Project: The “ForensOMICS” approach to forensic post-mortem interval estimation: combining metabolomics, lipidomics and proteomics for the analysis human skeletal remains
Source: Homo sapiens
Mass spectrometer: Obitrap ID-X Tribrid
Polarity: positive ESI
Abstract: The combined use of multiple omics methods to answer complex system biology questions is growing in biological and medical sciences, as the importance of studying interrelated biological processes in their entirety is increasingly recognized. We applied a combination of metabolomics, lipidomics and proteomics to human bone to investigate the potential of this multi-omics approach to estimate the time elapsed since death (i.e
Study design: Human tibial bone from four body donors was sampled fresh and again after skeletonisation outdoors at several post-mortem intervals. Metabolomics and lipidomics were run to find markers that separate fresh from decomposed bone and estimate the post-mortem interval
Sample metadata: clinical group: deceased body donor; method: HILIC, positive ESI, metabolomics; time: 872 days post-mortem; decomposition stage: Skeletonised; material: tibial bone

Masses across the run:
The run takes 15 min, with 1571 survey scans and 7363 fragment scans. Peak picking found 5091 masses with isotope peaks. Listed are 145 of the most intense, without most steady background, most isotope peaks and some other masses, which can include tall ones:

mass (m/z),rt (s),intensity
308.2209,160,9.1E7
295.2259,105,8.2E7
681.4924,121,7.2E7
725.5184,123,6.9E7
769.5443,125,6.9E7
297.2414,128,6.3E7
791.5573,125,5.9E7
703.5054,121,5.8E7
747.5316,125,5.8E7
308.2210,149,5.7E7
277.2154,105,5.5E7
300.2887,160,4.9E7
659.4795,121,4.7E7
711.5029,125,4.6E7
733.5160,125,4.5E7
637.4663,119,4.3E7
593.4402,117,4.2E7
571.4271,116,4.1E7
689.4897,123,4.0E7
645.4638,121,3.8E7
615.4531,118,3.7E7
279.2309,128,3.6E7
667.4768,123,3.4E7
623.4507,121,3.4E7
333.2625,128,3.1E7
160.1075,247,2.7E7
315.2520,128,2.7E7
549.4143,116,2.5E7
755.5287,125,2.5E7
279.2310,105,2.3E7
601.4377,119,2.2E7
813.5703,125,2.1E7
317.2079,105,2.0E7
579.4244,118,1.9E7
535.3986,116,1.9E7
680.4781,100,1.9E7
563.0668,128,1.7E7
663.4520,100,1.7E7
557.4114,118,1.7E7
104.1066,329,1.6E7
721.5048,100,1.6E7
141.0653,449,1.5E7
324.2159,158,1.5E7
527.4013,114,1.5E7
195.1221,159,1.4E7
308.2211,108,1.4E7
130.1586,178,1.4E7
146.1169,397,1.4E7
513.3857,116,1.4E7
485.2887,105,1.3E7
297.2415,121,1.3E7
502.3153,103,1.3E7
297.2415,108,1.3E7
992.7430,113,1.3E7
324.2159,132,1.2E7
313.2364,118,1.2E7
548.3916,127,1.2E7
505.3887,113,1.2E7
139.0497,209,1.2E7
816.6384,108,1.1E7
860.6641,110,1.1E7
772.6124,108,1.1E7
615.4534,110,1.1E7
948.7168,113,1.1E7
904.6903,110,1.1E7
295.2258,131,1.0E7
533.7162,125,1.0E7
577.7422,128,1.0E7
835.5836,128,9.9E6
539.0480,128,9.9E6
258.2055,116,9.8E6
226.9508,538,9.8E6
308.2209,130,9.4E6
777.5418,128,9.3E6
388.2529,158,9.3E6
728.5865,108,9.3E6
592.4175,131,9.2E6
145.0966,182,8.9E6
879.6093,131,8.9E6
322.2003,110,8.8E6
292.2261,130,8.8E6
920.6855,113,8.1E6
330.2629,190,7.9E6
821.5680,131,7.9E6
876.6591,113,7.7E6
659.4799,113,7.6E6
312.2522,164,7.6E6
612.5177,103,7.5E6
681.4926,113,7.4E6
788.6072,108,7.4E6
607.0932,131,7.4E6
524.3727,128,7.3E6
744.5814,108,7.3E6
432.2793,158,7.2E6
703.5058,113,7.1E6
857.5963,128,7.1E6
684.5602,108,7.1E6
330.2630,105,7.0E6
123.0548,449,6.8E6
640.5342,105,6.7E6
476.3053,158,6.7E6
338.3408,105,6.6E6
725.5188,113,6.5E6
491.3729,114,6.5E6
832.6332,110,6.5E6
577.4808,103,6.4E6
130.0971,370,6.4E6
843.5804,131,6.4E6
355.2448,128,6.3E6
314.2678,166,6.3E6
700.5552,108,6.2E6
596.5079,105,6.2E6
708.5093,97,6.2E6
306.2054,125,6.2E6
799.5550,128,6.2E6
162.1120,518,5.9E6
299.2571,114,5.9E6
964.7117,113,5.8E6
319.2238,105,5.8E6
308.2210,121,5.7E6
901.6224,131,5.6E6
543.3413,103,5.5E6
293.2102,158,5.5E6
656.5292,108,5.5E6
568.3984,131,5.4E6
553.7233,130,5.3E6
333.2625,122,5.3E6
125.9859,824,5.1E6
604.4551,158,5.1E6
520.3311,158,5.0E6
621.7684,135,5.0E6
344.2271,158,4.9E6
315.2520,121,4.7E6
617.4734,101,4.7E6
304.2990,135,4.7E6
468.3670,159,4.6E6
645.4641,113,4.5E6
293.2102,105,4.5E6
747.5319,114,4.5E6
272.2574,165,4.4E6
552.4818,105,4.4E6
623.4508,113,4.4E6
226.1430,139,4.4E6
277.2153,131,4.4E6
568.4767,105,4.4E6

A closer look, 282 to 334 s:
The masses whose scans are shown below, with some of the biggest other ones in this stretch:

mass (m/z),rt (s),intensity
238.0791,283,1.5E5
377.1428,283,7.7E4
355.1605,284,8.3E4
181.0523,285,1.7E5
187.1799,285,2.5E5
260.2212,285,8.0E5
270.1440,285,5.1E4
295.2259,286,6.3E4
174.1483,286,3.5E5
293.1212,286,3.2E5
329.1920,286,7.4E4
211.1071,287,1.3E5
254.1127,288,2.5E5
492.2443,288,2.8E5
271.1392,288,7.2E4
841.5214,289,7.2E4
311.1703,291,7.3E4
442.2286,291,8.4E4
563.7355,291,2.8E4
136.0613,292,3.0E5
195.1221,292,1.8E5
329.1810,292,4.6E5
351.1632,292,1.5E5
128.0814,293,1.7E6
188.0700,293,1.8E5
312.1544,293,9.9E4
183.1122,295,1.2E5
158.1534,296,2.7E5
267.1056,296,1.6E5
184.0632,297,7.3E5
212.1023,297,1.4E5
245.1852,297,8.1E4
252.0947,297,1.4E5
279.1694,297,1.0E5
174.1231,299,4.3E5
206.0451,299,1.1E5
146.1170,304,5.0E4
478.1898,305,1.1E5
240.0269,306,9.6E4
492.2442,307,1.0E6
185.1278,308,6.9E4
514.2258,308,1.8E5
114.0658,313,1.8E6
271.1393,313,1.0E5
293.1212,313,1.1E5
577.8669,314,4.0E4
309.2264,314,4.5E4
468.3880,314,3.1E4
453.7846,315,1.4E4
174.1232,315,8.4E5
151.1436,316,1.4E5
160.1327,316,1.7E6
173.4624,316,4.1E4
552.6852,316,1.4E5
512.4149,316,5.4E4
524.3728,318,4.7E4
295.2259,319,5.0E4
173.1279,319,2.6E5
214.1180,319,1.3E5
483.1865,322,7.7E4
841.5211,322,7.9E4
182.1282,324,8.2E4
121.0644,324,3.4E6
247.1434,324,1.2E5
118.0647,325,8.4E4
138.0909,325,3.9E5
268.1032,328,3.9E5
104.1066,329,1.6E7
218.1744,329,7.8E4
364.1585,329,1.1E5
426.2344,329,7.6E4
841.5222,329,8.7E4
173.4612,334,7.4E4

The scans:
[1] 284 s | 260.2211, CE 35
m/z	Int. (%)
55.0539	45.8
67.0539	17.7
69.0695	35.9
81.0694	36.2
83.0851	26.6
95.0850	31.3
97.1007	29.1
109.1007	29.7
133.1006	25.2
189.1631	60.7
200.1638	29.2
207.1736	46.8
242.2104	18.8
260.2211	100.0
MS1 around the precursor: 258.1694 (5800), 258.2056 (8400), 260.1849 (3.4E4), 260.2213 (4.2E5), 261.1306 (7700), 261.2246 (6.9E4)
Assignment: Composition C14H30NO3+; not identified further.
Annotated peaks:
- 55.0539 C4H7+
- 67.0539 C5H7+
- 69.0695 C5H9+
- 81.0694 C6H9+
- 83.0851 C6H11+
- 95.0850 C7H11+
- 97.1007 C7H13+
- 109.1007 C8H13+
- 133.1006 C10H13+
- 189.1631 C14H21+
- 200.1638 C11H22NO2+ (loss of C3H8O)
- 207.1736 C14H23O+ (loss of 2 H2O + NH3)
- 242.2104 C14H28NO2+ (loss of H2O)
- 260.2211 precursor

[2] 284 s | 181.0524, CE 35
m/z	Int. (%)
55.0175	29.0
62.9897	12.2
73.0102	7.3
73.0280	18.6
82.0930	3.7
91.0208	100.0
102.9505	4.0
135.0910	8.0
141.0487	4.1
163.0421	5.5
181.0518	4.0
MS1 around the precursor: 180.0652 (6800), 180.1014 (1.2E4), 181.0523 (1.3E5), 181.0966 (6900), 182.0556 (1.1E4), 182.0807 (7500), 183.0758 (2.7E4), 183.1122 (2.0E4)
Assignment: Ion C6H13O4S+, likely [M+H]+ of C6H12O4S; structure open.
Structure candidates for C6H12O4S [M+H]+, most likely first:
- 3-propylsulfonylpropanoic acid, CCCS(=O)(=O)CCC(=O)O 0.24
- O=C(O)CCS(=O)CCCO (in silico) 0.03
- something else 0.73
Annotated peaks:
- 55.0175 C3H3O+
- 62.9897 CH3OS+
- 73.0102 C3H5S+
- 73.0280 C3H5O2+
- 91.0208 C3H7OS+ (loss of C3H6O3)
- 163.0421 C6H11O3S+ (loss of H2O)
- 181.0518 precursor

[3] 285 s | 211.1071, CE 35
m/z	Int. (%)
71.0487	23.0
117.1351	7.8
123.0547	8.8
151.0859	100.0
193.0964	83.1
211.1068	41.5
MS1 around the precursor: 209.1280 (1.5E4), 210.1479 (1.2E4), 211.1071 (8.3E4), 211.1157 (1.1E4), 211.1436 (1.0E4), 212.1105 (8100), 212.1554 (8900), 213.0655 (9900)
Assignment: Composition C10H15N2O3+; not identified further.
Annotated peaks:
- 71.0487 C4H7O+
- 123.0547 C6H7N2O+ (loss of C4H8O2)
- 151.0859 C8H11N2O+ (loss of C2H4O2)
- 193.0964 C10H13N2O2+ (loss of H2O)
- 211.1068 precursor

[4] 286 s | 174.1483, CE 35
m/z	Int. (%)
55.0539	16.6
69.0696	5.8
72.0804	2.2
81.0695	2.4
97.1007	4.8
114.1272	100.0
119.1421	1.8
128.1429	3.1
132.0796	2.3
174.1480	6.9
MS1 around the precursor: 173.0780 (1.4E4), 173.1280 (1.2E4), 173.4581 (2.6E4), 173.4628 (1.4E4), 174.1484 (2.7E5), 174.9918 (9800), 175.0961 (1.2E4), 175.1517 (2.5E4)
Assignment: [M+H]+, C9H19NO2, CCCC(C)CC(N)CC(=O)O, Imagabalin [level 2].
Annotated peaks:
- 55.0539 C4H7+
- 69.0696 C5H9+
- 81.0695 C6H9+
- 97.1007 C7H13+ (loss of C2H7NO2)
- 114.1272 C7H16N+ (piece *C(N)CC(C)CCC)
- 174.1480 precursor

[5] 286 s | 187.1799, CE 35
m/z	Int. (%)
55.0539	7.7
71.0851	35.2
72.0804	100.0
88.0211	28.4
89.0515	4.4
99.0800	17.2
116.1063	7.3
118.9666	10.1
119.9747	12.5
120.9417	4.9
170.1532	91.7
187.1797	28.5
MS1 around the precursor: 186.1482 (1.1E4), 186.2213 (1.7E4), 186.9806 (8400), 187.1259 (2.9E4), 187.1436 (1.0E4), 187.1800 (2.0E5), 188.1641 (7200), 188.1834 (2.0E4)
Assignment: Ion C10H23N2O+, likely [M+H]+ of C10H22N2O; structure open.
Annotated peaks:
- 55.0539 C4H7+
- 71.0851 C5H11+
- 72.0804 C4H10N+
- 99.0800 C6H11O+ (loss of C4H12N2)
- 116.1063 C6H14NO+ (loss of C4H9N)
- 170.1532 C10H20NO+ (loss of NH3)
- 187.1797 precursor

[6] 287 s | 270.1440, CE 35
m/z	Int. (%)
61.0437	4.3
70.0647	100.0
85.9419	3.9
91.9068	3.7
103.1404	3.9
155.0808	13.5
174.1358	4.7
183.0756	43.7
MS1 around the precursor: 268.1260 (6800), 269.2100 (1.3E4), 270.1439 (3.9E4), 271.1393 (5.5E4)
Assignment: Ion C12H20N3O4+, likely [M+H]+ of C12H19N3O4; structure open.
Annotated peaks:
- 70.0647 C4H8N+
- 155.0808 C7H11N2O2+
- 183.0756 C8H11N2O3+ (loss of C4H9NO)

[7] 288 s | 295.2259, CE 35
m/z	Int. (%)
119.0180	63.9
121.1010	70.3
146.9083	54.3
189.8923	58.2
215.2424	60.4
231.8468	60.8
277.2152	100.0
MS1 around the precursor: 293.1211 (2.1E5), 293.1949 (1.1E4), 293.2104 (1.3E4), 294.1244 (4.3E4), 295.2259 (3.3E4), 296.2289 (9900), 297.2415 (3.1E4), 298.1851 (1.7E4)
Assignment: Composition C18H31O3+; not identified further. Much of the strong signal is not assigned to this ion.

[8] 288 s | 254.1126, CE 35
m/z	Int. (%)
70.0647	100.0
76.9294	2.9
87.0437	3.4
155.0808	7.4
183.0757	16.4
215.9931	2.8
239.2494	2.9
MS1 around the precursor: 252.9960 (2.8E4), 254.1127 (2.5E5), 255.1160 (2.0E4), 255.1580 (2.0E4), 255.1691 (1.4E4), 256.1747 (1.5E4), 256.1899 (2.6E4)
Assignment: Composition C11H16N3O4+; not identified further. Class: Carboxylic acids and derivatives.
Annotated peaks:
- 70.0647 C4H8N+
- 155.0808 C7H11N2O2+ (loss of C4H5NO2)
- 183.0757 C8H11N2O3+ (loss of C3H5NO)

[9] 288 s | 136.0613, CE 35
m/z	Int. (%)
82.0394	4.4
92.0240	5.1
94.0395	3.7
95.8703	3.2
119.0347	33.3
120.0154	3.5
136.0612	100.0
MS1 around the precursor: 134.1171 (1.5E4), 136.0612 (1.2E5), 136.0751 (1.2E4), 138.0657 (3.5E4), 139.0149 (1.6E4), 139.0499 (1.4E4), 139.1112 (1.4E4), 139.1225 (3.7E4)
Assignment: Composition C5H6N5+; not identified further.
Annotated peaks:
- 82.0394 C3H4N3+ (loss of C2H2N2)
- 92.0240 C4H2N3+ (loss of CH4N2)
- 94.0395 C4H4N3+ (loss of CH2N2)
- 119.0347 C5H3N4+ (loss of NH3)
- 136.0612 precursor

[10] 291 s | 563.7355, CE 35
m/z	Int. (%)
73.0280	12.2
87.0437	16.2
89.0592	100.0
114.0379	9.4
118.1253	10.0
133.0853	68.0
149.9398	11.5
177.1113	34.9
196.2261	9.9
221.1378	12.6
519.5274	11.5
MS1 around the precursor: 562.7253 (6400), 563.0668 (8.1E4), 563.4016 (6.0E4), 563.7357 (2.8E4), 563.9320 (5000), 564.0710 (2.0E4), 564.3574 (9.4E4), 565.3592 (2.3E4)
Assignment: Not annotated. The spectrum may be mixed.

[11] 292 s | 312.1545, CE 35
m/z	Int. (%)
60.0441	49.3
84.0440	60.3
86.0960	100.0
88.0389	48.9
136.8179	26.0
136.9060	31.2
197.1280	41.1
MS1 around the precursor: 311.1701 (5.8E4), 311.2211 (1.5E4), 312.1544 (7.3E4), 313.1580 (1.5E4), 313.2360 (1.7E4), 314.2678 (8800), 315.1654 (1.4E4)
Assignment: Composition C14H22N3O5+; not identified further.
Annotated peaks:
- 60.0441 C2H6NO+
- 84.0440 C4H6NO+
- 86.0960 C5H12N+
- 88.0389 C3H6NO2+
- 197.1280 C10H17N2O2+

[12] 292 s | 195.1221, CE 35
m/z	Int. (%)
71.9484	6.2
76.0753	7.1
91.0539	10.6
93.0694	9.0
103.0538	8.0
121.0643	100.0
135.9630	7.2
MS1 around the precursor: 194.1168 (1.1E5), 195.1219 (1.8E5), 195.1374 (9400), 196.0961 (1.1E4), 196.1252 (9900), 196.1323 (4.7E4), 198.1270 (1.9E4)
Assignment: Formula only (level 4): C8H18O5, [M+H]+.
Annotated peaks:
- 91.0539 C7H7+
- 93.0694 C7H9+

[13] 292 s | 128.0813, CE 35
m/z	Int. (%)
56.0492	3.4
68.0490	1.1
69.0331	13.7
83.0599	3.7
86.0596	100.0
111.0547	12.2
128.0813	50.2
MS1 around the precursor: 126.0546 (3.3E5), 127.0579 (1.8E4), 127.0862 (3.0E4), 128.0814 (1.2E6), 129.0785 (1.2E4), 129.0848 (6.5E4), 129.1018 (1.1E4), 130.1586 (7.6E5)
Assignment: Composition C5H10N3O+; not identified further.
Structure candidates, most likely first:
- 4-guanidinobutanoic acid, NC(N)=NCCCC(=O)O as [M+H-H2O]+ 0.07
- NC1=NCCCC(=O)N1 as [M+H]+ (in silico) 0.04
- something else 0.89
Annotated peaks:
- 69.0331 C4H5O+ (loss of CH5N3)
- 86.0596 C4H8NO+ (loss of CH2N2)
- 111.0547 C5H7N2O+ (loss of NH3)
- 128.0813 precursor

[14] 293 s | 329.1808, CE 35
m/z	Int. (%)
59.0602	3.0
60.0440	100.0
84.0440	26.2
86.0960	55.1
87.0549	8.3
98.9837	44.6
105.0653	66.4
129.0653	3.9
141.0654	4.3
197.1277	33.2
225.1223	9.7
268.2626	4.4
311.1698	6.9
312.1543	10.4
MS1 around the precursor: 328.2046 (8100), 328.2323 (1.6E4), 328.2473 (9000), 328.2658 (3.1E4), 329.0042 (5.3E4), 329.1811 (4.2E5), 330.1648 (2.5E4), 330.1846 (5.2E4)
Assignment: Ion C14H25N4O5+, likely [M+H]+ of C14H24N4O5; structure open.
Structure candidates for C14H24N4O5 [M+H]+, most likely first:
- CC(C)CC(NC(=O)C1CCC(=O)N1)C(=O)NC(CO)C(N)=O (in silico) 0.15
- something else 0.85
Annotated peaks:
- 60.0440 C2H6NO+
- 84.0440 C4H6NO+
- 86.0960 C5H12N+
- 87.0549 C3H7N2O+
- 105.0653 C3H9N2O2+
- 141.0654 C6H9N2O2+
- 197.1277 C10H17N2O2+
- 225.1223 C11H17N2O3+
- 311.1698 C14H23N4O4+ (loss of H2O)
- 312.1543 C14H22N3O5+ (loss of NH3)

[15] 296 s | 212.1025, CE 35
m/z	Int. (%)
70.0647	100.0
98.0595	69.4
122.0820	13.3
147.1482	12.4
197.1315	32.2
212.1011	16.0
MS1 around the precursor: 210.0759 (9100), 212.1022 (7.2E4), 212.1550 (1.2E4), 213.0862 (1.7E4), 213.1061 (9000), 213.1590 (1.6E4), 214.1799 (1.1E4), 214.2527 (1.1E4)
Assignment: Composition C9H14N3O3+; not identified further.
Annotated peaks:
- 70.0647 C4H8N+
- 98.0595 C5H8NO+
- 212.1011 precursor

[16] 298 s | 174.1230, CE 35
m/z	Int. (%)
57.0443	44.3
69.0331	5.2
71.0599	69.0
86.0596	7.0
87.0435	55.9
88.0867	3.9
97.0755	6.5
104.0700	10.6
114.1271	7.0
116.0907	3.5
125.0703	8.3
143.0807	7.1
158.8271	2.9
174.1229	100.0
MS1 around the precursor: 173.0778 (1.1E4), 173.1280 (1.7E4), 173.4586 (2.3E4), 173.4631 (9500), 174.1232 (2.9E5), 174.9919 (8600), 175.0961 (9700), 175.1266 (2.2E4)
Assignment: Ion C7H16N3O2+, likely [M+H]+ of C7H15N3O2; structure open. Class: Carboxylic acids and derivatives.
Structure candidates for C7H15N3O2 [M+H]+, most likely first:
- CN=C(NC)NCCCC(=O)O (in silico) 0.21
- something else 0.79
Annotated peaks:
- 57.0443 C2H5N2+
- 69.0331 C4H5O+
- 71.0599 C3H7N2+
- 86.0596 C4H8NO+ (loss of C3H8N2O)
- 87.0435 C4H7O2+ (loss of C3H9N3)
- 88.0867 C3H10N3+ (loss of C4H6O2)
- 97.0755 C5H9N2+ (loss of C2H7NO2)
- 104.0700 C4H10NO2+ (loss of C3H6N2)
- 125.0703 C6H9N2O+
- 143.0807 C6H11N2O2+ (loss of CH5N)
- 174.1229 precursor

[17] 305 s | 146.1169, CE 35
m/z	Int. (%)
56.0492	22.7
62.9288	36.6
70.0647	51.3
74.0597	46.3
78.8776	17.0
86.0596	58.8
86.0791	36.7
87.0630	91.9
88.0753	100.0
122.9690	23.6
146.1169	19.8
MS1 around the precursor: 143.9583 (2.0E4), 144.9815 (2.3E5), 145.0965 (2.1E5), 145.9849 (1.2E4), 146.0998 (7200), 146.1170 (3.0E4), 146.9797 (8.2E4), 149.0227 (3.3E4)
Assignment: Composition C7H16NO2+; not identified further.
Annotated peaks:
- 56.0492 C3H6N+ (loss of C4H10O2)
- 70.0647 C4H8N+ (loss of C3H8O2)
- 74.0597 C3H8NO+ (loss of C4H8O)
- 86.0596 C4H8NO+ (loss of C3H8O)
- 88.0753 C4H10NO+ (loss of C3H6O)
- 146.1169 precursor

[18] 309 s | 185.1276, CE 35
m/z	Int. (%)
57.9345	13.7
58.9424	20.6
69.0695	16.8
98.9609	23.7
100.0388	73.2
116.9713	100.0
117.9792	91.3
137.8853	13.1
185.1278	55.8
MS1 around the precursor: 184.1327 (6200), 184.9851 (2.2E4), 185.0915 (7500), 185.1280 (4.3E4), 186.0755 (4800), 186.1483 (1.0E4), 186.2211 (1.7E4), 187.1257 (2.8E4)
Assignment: Not annotated.

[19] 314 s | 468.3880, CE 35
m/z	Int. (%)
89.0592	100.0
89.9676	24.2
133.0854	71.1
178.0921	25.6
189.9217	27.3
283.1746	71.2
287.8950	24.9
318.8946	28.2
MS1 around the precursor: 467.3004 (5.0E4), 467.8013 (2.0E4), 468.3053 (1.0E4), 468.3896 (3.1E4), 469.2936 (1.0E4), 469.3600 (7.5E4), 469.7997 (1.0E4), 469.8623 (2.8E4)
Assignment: Ion C24H54NO7+, likely [M+NH4]+ of C24H50O7; structure open.
Structure candidates for C24H50O7 [M+NH4]+, most likely first:
- Hexaethylene glycol monododecyl ether, CCCCCCCCCCCCOCCOCCOCCOCCOCCOCCO 0.14
- CCCCCCCCCCC(C)OCCOCCOCCOCCOCCOCCO (in silico) 0.10
- CC(C)CC(C)CC(CC(C)C)OCCOCCOCCOCCOCCOCCO 0.05
- something else 0.71
Annotated peaks:
- 283.1746 C12H27O7+

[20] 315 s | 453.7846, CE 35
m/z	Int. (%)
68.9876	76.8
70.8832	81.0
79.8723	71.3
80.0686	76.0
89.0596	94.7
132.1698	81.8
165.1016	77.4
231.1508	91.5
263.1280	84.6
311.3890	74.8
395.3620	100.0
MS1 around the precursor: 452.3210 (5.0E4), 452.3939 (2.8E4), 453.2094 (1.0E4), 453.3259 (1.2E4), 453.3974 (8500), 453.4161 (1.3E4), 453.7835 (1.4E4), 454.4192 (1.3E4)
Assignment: Likely inorganic or metal-containing ion. This scan alone may not settle the call. The spectrum may be mixed.

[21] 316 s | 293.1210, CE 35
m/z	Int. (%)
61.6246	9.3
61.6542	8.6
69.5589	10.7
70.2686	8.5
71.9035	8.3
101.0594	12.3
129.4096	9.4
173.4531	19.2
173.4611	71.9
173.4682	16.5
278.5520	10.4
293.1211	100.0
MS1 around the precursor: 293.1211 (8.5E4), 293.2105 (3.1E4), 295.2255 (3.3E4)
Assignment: Best ion formula, uncertain: C11H18N4NaO4+. This scan alone may not settle the call. Much of the strong signal is not assigned to this ion.

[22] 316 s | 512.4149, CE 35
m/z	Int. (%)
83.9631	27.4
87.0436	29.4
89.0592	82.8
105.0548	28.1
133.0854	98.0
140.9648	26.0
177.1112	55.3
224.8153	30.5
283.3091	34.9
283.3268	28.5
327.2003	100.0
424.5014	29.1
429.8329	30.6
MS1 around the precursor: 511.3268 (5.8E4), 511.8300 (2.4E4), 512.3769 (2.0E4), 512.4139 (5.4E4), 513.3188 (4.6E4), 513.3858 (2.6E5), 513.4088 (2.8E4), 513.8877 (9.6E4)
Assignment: Ion C26H58NO8+, likely [M+NH4]+ of C26H54O8; structure open.
Annotated peaks:
- 87.0436 C4H7O2+
- 89.0592 C4H9O2+
- 105.0548 C4H9O3+
- 133.0854 C6H13O3+
- 177.1112 C8H17O4+
- 327.2003 C14H31O8+

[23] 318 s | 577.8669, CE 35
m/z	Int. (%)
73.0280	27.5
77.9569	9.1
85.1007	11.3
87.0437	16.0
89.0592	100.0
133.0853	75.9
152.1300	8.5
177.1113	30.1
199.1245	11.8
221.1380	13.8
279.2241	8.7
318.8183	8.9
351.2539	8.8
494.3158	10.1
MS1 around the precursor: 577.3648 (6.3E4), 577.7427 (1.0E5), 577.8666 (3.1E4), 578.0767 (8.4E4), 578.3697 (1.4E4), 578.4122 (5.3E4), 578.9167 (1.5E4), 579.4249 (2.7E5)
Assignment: Unknown. The spectrum may be mixed.

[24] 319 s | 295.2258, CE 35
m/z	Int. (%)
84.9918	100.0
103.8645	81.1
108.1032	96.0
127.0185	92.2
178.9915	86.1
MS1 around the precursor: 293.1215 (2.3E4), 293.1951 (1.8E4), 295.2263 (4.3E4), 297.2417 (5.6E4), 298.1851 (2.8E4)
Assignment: Best ion formula, uncertain: C18H31O3+. Much of the strong signal is not assigned to this ion.

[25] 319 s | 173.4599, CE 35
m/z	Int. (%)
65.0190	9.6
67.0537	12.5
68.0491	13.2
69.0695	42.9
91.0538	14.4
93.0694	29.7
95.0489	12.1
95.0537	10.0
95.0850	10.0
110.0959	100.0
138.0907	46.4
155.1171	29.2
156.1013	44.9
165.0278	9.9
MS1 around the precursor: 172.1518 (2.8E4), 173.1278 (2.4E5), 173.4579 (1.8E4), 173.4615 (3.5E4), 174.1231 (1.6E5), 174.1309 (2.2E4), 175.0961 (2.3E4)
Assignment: Not annotated. The spectrum may be mixed.

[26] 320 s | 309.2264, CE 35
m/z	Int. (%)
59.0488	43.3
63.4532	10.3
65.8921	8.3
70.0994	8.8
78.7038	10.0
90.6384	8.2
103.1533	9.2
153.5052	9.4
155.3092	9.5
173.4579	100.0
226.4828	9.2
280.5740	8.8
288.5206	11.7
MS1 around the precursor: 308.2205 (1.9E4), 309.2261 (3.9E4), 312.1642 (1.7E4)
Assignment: [M+H]+ of C15H32O6; best candidate, uncertain: PPG (5), CC(O)COC(C)COC(C)COC(C)COC(C)CO. Much of the strong signal is not assigned to this ion.

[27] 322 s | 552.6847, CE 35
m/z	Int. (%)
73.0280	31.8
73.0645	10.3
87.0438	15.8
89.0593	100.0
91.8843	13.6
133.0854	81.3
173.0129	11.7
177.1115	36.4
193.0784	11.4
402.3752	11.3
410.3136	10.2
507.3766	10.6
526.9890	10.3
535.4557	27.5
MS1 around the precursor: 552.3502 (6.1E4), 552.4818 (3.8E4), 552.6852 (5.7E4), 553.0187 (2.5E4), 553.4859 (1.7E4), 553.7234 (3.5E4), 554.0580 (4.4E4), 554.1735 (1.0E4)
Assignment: Unknown. The spectrum may be mixed.

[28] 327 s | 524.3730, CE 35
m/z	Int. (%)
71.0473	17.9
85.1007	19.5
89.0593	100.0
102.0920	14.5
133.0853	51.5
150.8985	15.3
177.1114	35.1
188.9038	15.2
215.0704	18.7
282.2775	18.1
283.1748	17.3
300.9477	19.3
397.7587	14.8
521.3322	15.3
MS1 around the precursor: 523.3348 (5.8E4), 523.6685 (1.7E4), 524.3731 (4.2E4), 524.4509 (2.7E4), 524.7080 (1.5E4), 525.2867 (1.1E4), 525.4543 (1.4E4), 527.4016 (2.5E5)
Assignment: Unknown. The spectrum may be mixed.

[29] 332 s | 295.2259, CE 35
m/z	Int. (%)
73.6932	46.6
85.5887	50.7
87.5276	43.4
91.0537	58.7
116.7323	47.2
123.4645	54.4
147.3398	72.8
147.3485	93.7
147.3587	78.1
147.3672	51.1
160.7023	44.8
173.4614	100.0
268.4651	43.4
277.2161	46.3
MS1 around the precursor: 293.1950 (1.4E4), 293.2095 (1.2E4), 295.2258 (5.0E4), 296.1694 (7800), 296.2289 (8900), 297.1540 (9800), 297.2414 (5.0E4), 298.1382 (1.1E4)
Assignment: Composition C18H31O3+; not identified further. Much of the strong signal is not assigned to this ion.

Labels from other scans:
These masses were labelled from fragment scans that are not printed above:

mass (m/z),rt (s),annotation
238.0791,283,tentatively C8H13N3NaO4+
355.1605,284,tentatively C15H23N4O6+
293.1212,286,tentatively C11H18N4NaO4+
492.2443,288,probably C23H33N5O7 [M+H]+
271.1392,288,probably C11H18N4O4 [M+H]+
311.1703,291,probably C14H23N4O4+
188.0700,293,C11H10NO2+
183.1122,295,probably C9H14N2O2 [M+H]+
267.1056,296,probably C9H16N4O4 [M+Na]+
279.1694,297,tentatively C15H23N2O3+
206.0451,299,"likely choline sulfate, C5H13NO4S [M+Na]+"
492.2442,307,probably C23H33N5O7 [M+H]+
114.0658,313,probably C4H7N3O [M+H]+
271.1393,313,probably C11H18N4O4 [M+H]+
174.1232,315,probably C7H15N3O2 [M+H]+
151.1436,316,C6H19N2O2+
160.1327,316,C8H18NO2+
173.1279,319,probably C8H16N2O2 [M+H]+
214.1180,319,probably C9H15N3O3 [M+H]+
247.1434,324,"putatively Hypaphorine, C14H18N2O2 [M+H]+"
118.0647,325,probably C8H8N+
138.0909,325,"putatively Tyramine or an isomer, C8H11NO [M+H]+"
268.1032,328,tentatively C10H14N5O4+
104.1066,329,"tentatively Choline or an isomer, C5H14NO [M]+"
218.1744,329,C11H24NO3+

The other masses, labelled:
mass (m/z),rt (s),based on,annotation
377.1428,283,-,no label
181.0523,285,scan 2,probably C6H12O4S [M+H]+
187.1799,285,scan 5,probably C10H22N2O [M+H]+
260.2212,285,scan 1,C14H30NO3+
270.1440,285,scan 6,probably C12H19N3O4 [M+H]+
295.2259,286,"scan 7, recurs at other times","probably C18H31O3+ (the spectrum may be mixed) (perhaps background, or a peak's tail)"
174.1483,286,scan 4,"putatively Imagabalin, C9H19NO2 [M+H]+"
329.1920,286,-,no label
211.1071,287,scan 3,C10H15N2O3+
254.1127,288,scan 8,C11H16N3O4+
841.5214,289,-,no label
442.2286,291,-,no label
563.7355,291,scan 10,no label
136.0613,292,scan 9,C5H6N5+
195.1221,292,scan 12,probably C8H18O5 [M+H]+
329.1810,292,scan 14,probably C14H24N4O5 [M+H]+
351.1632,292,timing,probably [M+Na]+ of the molecule that gives 329.1810 (C14H24N4O5)
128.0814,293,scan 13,C5H10N3O+
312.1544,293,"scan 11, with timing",probably [M+H-NH3]+ of the molecule that gives 329.1810 (C14H24N4O5)
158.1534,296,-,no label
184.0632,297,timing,probably [M+H]+ of the molecule that gives 206.0451 (likely choline sulfate)
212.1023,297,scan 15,C9H14N3O3+
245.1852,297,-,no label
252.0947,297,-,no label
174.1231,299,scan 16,probably C7H15N3O2 [M+H]+
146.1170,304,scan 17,C7H16NO2+
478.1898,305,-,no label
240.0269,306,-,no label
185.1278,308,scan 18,no label
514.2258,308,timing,probably [M+Na]+ of the molecule that gives 492.2442 (C23H33N5O7)
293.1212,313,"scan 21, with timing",probably [M+Na]+ of the molecule that gives 271.1393 (C11H18N4O4)
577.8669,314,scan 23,no label
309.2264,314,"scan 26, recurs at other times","tentatively PPG (5), C15H32O6 [M+H]+ (the spectrum may be mixed), usually a lab contaminant (perhaps background, or a peak's tail)"
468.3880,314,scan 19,probably C24H50O7 [M+NH4]+
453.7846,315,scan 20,probably an inorganic or metal-containing ion
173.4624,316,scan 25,no label
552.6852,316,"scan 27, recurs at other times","no label (perhaps background, or a peak's tail)"
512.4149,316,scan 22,probably C26H54O8 [M+NH4]+
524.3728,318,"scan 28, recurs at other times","no label (perhaps background, or a peak's tail)"
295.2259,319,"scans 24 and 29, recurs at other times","tentatively C18H31O3+ (the spectrum may be mixed) (perhaps background, or a peak's tail)"
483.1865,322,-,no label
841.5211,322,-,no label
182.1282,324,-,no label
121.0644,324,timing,probably [M+H-NH3]+ of the molecule that gives 138.0909 (putatively Tyramine or an isomer)
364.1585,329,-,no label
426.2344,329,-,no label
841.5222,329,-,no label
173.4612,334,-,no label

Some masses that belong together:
- At 292 s, 3 masses probably come from one molecule, C14H24N4O5: 329.1810 [M+H]+, 351.1632 [M+Na]+ and 312.1544 [M+H-NH3]+.
- At 299 s, 2 masses probably come from one molecule, likely choline sulfate (C5H13NO4S): 206.0451 [M+Na]+ and 184.0632 [M+H]+.
- At 307 s, 2 masses probably come from one molecule, C23H33N5O7: 492.2442 [M+H]+ and 514.2258 [M+Na]+.
- At 313 s, 2 masses probably come from one molecule, C11H18N4O4: 271.1393 [M+H]+ and 293.1212 [M+Na]+.
- At 325 s, 2 masses probably come from one molecule, putatively Tyramine or an isomer (C8H11NO): 138.0909 [M+H]+ and 121.0644 [M+H-NH3]+.